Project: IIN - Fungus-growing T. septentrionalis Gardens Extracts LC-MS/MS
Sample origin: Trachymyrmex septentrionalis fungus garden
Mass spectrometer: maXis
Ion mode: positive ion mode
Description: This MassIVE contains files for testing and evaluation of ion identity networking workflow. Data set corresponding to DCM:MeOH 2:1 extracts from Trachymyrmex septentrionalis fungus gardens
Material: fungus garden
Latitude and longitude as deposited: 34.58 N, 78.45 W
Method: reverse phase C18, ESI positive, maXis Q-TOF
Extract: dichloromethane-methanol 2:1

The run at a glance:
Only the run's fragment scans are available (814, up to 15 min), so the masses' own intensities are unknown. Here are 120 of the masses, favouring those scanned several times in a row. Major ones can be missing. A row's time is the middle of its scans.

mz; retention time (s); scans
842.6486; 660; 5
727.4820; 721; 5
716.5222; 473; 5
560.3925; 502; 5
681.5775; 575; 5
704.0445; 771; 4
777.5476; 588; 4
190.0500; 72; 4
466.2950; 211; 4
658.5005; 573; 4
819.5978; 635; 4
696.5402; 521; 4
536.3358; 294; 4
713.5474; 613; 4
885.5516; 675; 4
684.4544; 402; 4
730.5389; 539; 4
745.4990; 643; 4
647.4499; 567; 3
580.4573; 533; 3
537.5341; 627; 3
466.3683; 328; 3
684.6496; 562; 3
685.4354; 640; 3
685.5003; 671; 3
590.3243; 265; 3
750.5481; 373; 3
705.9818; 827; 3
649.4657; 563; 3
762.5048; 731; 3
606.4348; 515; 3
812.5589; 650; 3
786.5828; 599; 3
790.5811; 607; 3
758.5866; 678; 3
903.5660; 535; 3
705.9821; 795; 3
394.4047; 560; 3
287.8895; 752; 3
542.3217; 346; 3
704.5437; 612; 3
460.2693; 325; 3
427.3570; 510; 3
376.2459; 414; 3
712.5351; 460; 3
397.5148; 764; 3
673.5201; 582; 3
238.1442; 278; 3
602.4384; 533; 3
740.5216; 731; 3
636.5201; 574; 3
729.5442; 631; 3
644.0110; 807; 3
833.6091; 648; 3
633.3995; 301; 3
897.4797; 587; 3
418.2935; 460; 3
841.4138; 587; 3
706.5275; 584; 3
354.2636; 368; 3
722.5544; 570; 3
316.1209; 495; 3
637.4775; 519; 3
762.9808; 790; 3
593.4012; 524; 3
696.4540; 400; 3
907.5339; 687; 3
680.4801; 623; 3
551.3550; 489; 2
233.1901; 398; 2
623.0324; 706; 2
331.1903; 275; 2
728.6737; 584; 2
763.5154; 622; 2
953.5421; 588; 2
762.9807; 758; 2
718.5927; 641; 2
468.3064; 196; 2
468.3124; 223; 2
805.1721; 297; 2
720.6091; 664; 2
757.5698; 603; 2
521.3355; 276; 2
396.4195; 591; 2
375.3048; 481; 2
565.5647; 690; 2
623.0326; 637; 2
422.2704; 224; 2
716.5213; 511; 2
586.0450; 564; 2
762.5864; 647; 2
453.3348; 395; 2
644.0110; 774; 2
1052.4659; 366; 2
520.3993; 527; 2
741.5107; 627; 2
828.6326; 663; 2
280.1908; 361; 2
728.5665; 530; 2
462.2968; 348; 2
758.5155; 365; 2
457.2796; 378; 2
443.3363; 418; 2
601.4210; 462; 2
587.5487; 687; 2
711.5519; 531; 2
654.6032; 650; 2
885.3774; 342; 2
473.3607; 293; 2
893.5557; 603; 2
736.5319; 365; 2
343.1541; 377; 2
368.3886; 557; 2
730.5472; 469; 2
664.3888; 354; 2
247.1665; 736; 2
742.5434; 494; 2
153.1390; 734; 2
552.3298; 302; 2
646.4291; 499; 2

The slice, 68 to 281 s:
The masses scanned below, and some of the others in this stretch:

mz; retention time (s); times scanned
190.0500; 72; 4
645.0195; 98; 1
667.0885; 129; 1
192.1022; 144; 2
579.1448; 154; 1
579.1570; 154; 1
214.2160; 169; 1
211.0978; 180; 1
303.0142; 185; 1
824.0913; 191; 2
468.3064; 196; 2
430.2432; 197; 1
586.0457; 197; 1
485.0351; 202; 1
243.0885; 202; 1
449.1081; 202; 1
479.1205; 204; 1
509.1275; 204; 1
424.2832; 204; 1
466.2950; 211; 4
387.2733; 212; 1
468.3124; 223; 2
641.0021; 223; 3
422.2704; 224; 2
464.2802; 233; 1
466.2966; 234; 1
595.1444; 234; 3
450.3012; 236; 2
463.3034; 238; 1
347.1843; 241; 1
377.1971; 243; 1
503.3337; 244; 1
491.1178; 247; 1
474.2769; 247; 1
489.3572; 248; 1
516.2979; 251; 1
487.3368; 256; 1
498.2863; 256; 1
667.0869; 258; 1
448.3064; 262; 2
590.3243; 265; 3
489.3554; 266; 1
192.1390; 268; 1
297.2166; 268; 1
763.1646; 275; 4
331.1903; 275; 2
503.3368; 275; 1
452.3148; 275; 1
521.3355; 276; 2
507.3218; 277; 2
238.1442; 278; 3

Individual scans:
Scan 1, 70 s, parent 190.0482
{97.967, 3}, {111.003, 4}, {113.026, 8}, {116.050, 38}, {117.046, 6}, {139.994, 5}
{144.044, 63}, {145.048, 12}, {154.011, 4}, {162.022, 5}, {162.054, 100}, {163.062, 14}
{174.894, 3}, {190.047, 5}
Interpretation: [M+H]+ of C10H7NO3, probably Kynurenic acid, O=C(O)c1cc(=O)c2ccccc2[nH]1. Likely class: Quinolines and derivatives.
Peak assignments:
- 116.050 C8H6N+
- 144.044 C9H6NO+
- 162.054 C9H8NO2+
Ranked candidates for C10H7NO3 [M+H]+:
- Kynurenic acid, O=C(O)c1cc(=O)c2ccccc2[nH]1, p=0.78
- 8-hydroxy-2-quinolinecarboxylic acid, O=C(O)c1ccc2cccc(O)c2n1, p=0.05
- none of these, p=0.17

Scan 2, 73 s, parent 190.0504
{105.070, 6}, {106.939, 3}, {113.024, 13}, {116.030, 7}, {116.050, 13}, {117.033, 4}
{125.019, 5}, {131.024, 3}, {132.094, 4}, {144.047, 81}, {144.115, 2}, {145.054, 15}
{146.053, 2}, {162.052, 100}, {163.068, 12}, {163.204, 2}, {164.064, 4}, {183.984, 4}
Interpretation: Losses from the precursor: C2H2O3 to 116.050. Small ions: 116.050 C8H6N+, 113.024 C5H5O3+.

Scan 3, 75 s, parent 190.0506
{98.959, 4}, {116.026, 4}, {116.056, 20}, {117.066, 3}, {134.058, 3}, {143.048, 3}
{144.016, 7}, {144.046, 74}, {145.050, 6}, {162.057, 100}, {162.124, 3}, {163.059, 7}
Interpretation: Ion formula probably C10H8NO3+. This scan alone may not settle the call.

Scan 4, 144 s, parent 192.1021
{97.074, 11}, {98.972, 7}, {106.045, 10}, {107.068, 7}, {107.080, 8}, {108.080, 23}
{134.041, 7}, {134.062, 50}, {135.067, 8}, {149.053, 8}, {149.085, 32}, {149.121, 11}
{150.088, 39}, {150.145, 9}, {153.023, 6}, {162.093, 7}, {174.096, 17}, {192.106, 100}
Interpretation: Losses from the precursor: CH2O to 162.093.

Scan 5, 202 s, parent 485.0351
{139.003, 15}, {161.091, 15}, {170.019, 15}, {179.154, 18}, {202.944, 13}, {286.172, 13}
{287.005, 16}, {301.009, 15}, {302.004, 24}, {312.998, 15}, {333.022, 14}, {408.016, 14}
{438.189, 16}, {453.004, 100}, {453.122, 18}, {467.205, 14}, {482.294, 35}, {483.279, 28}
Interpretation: Ion formula probably C22H13O13+. Some main peaks are unassigned, so the spectrum may be mixed.

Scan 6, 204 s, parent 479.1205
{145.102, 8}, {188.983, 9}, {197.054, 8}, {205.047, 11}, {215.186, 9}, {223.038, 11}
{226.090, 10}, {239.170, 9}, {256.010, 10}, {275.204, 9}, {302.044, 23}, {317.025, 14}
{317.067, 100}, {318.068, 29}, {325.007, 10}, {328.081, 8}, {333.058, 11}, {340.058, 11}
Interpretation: Ion formula probably C22H23O12+. Likely class: Flavonoids.
Peak assignments:
- 145.102 C11H13+
- 317.067 C16H13O7+
- 333.058 C16H13O8+

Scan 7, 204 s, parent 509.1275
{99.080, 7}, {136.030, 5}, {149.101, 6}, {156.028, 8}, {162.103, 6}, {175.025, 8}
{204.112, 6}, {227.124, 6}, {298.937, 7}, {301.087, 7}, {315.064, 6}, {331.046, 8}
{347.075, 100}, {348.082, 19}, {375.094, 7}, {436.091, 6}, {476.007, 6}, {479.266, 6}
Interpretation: Likely Syringetin-3-O-glucoside, COc1cc(-c2oc3cc(O)cc(O)c3c(=O)c2OC2OC(CO)C(O)C(O)C2O)cc(OC)c1O or a close isomer (C23H24O13, [M+H]+).
Peak assignments:
- 99.080 C6H11O+
- 175.025 C6H7O6+
- 301.087 C20H13O3+
- 315.064 C20H11O4+
- 331.046 C16H11O8+
- 347.075 C17H15O8+
- 375.094 C15H19O11+
Ranked candidates for C23H24O13 [M+H]+:
- Syringetin-3-O-glucoside, COc1cc(-c2oc3cc(O)cc(O)c3c(=O)c2OC2OC(CO)C(O)C(O)C2O)cc(OC)c1O, p=0.20
- none of these, p=0.80

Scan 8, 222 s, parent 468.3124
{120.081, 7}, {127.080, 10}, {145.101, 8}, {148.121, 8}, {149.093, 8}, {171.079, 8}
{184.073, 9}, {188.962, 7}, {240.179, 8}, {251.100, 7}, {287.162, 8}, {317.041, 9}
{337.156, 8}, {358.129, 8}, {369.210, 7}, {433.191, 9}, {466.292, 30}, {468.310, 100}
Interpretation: Small ions: 145.101 C11H13+, 120.081 C8H10N+. Commonly read as 120.081 (phenylalanine immonium), though other structures fit.

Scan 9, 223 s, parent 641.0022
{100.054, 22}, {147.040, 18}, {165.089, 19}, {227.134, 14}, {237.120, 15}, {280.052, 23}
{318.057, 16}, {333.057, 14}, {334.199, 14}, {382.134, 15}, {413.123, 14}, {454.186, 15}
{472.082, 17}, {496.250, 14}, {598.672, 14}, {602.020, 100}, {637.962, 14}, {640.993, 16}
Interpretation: Unknown.

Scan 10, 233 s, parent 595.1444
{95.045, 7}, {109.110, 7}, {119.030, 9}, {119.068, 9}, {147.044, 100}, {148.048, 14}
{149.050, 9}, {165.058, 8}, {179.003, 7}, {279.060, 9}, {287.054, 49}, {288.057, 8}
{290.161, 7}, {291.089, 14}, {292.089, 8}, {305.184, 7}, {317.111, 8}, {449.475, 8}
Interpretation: [M+H]+ of C30H26O13; a weak lead is Tiliroside, O=C(C=Cc1ccc(O)cc1)OCC1OC(Oc2c(-c3ccc(O)cc3)oc3cc(O)cc(O)c3c2=O)C(O)C(O)C1O or something close to it.
Peak assignments:
- 147.044 C9H7O2+
- 287.054 C15H11O6+
Ranked candidates for C30H26O13 [M+H]+:
- Tiliroside, O=C(C=Cc1ccc(O)cc1)OCC1OC(Oc2c(-c3ccc(O)cc3)oc3cc(O)cc(O)c3c2=O)C(O)C(O)C1O, p=0.12
- none of these, p=0.88

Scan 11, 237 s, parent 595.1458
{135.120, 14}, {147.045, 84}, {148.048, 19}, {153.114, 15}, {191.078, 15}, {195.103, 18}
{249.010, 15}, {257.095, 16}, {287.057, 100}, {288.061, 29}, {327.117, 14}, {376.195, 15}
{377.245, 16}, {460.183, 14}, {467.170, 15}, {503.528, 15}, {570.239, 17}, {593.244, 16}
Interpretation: Composition C30H27O13+; not identified further.

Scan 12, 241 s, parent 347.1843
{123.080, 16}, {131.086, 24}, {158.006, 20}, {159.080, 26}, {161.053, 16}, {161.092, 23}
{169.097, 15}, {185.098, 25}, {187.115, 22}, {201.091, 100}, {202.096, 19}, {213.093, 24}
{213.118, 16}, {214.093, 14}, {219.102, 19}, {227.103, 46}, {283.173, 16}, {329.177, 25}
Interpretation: Ion C20H27O5+, likely [M+H]+ of C20H26O5; structure open. Some main peaks are unassigned, so the spectrum may be mixed.

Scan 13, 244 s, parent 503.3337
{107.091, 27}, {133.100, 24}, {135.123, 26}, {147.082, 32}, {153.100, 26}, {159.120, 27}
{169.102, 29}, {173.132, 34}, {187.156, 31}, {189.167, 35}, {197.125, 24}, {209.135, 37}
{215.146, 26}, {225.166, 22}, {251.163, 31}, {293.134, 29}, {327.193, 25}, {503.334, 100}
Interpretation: Ion formula probably C30H47O6+. This scan alone may not settle the call. Some main peaks are unassigned, so the spectrum may be mixed.

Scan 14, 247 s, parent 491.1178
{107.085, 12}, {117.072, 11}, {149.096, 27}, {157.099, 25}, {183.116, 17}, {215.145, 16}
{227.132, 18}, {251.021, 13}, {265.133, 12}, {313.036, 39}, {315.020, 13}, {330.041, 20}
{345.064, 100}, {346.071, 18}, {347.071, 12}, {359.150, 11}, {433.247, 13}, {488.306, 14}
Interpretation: Ion formula probably C23H23O12+.

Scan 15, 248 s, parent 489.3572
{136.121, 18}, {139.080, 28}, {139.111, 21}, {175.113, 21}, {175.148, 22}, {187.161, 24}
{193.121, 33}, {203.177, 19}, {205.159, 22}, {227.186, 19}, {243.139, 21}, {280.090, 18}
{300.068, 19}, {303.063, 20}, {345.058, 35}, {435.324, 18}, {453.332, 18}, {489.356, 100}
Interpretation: Ion formula probably C30H49O5+. Some main peaks are unassigned, so the spectrum may be mixed.

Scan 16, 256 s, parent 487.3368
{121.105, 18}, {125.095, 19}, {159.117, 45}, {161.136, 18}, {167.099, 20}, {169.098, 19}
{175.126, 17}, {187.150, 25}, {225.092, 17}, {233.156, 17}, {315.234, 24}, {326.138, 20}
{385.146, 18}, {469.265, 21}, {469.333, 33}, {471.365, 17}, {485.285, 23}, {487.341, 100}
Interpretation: Ion formula probably C30H47O5+. This scan alone may not settle the call. Some main peaks are unassigned, so the spectrum may be mixed.

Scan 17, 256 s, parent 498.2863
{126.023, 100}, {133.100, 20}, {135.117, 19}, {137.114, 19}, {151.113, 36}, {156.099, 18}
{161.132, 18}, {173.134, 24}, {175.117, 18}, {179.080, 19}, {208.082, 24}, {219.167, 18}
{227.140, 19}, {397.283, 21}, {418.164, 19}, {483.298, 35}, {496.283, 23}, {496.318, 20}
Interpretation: Small ions: 151.113 C10H15O+, 135.117 C10H15+.

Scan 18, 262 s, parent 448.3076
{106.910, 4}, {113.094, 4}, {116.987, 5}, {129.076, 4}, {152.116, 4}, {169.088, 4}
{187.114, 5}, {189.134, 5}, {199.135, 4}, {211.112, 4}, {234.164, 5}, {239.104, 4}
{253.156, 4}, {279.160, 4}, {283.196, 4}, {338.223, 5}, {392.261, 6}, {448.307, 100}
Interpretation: Ion formula probably C26H42NO5+. This scan alone may not settle the call.

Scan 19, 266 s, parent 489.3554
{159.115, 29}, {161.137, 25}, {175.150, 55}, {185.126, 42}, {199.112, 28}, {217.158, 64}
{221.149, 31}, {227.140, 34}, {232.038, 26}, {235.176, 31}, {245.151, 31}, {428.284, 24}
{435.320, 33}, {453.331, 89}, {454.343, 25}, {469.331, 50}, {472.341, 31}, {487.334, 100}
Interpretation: Ion formula probably C30H49O5+. Some main peaks are unassigned, so the spectrum may be mixed.

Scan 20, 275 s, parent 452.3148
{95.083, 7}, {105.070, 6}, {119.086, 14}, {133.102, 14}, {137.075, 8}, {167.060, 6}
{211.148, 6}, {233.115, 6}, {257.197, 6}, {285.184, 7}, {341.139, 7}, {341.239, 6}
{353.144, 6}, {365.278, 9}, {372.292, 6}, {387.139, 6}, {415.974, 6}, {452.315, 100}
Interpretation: Small ions: 133.102 C10H13+, 119.086 C9H11+, 105.070 C8H9+.

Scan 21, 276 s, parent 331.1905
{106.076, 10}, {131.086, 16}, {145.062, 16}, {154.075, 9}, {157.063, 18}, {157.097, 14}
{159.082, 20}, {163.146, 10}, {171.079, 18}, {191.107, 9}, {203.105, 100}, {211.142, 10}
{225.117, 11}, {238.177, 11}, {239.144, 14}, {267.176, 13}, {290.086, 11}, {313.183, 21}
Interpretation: Ion C20H27O4+, likely [M+H]+ of C20H26O4; structure open.
Peak assignments:
- 131.086 C10H11+
- 171.079 C12H11O+
- 191.107 C12H15O2+
- 203.105 C13H15O2+
- 239.144 C17H19O+
- 267.176 C19H23O+

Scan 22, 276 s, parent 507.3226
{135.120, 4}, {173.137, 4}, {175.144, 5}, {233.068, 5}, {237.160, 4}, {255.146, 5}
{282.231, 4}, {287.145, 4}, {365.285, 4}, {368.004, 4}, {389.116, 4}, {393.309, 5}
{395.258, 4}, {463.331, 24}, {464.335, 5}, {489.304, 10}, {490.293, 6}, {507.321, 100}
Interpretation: Losses from the precursor: NH3 to 490.293, CO2 to 463.331.

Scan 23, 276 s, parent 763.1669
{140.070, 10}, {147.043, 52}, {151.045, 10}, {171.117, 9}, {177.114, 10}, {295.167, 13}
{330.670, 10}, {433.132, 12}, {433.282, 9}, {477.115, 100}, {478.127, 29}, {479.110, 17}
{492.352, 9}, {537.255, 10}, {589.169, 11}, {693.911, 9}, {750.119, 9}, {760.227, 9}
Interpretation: Ion formula probably C32H36NaO20+.
Peak assignments:
- 147.043 C9H7O2+
- 171.117 C13H15+
- 479.110 C29H19O7+

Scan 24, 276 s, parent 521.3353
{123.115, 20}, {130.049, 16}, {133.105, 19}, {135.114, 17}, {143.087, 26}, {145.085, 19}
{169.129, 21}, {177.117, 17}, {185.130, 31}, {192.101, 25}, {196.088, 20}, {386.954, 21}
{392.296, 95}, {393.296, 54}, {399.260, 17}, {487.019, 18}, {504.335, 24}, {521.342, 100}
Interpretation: Losses from the precursor: C5H7NO3 to 392.296.

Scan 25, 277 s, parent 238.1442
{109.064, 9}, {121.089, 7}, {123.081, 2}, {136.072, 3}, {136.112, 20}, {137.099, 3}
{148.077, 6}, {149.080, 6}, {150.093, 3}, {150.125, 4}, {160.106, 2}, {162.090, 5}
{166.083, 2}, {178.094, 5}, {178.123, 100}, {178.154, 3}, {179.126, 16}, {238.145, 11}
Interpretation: Ion C13H20NO3+, likely [M+H]+ of C13H19NO3; structure open. This scan alone may not settle the call.
Peak assignments:
- 109.064 C7H9O+
- 136.112 C9H14N+
- 148.077 C9H10NO+
- 178.123 C11H16NO+
- 238.145 precursor

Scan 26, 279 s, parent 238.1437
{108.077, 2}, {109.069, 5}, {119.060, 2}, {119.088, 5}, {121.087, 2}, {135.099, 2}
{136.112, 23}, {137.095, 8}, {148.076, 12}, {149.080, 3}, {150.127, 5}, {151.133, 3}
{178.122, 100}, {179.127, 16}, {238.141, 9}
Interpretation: Ion C13H20NO3+, likely [M+H]+ of C13H19NO3; structure open.
Peak assignments:
- 136.112 C9H14N+
- 137.095 C9H13O+
- 148.076 C9H10NO+
- 150.127 C10H16N+
- 178.122 C11H16NO+
- 238.141 precursor

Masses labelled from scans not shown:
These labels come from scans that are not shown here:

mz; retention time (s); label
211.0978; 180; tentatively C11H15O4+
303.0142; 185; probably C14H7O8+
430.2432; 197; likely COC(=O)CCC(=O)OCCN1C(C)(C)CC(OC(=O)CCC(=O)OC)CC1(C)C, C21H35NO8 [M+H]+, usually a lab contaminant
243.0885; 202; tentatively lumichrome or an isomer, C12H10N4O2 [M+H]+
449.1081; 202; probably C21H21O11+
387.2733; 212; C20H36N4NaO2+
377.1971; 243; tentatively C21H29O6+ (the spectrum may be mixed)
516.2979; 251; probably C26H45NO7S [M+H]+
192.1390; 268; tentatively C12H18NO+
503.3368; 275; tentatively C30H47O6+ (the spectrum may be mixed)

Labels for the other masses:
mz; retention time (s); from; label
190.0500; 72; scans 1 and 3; likely Kynurenic acid, C10H7NO3 [M+H]+
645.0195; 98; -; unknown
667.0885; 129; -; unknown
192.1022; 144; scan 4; unknown
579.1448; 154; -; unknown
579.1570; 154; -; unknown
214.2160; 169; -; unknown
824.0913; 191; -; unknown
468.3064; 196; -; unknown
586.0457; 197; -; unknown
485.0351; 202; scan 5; tentatively C22H13O13+ (the spectrum may be mixed)
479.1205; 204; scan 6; tentatively C22H23O12+
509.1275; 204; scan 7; likely Syringetin-3-O-glucoside or an isomer, C23H24O13 [M+H]+
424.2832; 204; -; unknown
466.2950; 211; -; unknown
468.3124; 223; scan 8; unknown
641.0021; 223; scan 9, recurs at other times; unknown (perhaps background, or a peak's tail)
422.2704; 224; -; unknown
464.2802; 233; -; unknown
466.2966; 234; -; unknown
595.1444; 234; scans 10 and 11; tentatively Tiliroside or an isomer, C30H26O13 [M+H]+
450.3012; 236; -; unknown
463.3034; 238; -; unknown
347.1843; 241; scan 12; probably C20H26O5 [M+H]+ (the spectrum may be mixed)
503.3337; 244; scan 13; tentatively C30H47O6+ (the spectrum may be mixed)
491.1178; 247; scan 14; tentatively C23H23O12+
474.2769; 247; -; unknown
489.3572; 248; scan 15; tentatively C30H49O5+ (the spectrum may be mixed)
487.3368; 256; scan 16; tentatively C30H47O5+ (the spectrum may be mixed)
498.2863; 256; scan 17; unknown
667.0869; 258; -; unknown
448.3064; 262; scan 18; tentatively C26H42NO5+
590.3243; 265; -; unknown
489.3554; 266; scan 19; tentatively C30H49O5+ (the spectrum may be mixed)
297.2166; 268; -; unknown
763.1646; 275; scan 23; tentatively C32H36NaO20+
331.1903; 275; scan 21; probably C20H26O4 [M+H]+
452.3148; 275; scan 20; unknown
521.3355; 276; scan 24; unknown
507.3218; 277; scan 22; unknown
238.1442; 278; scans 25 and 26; probably C13H19NO3 [M+H]+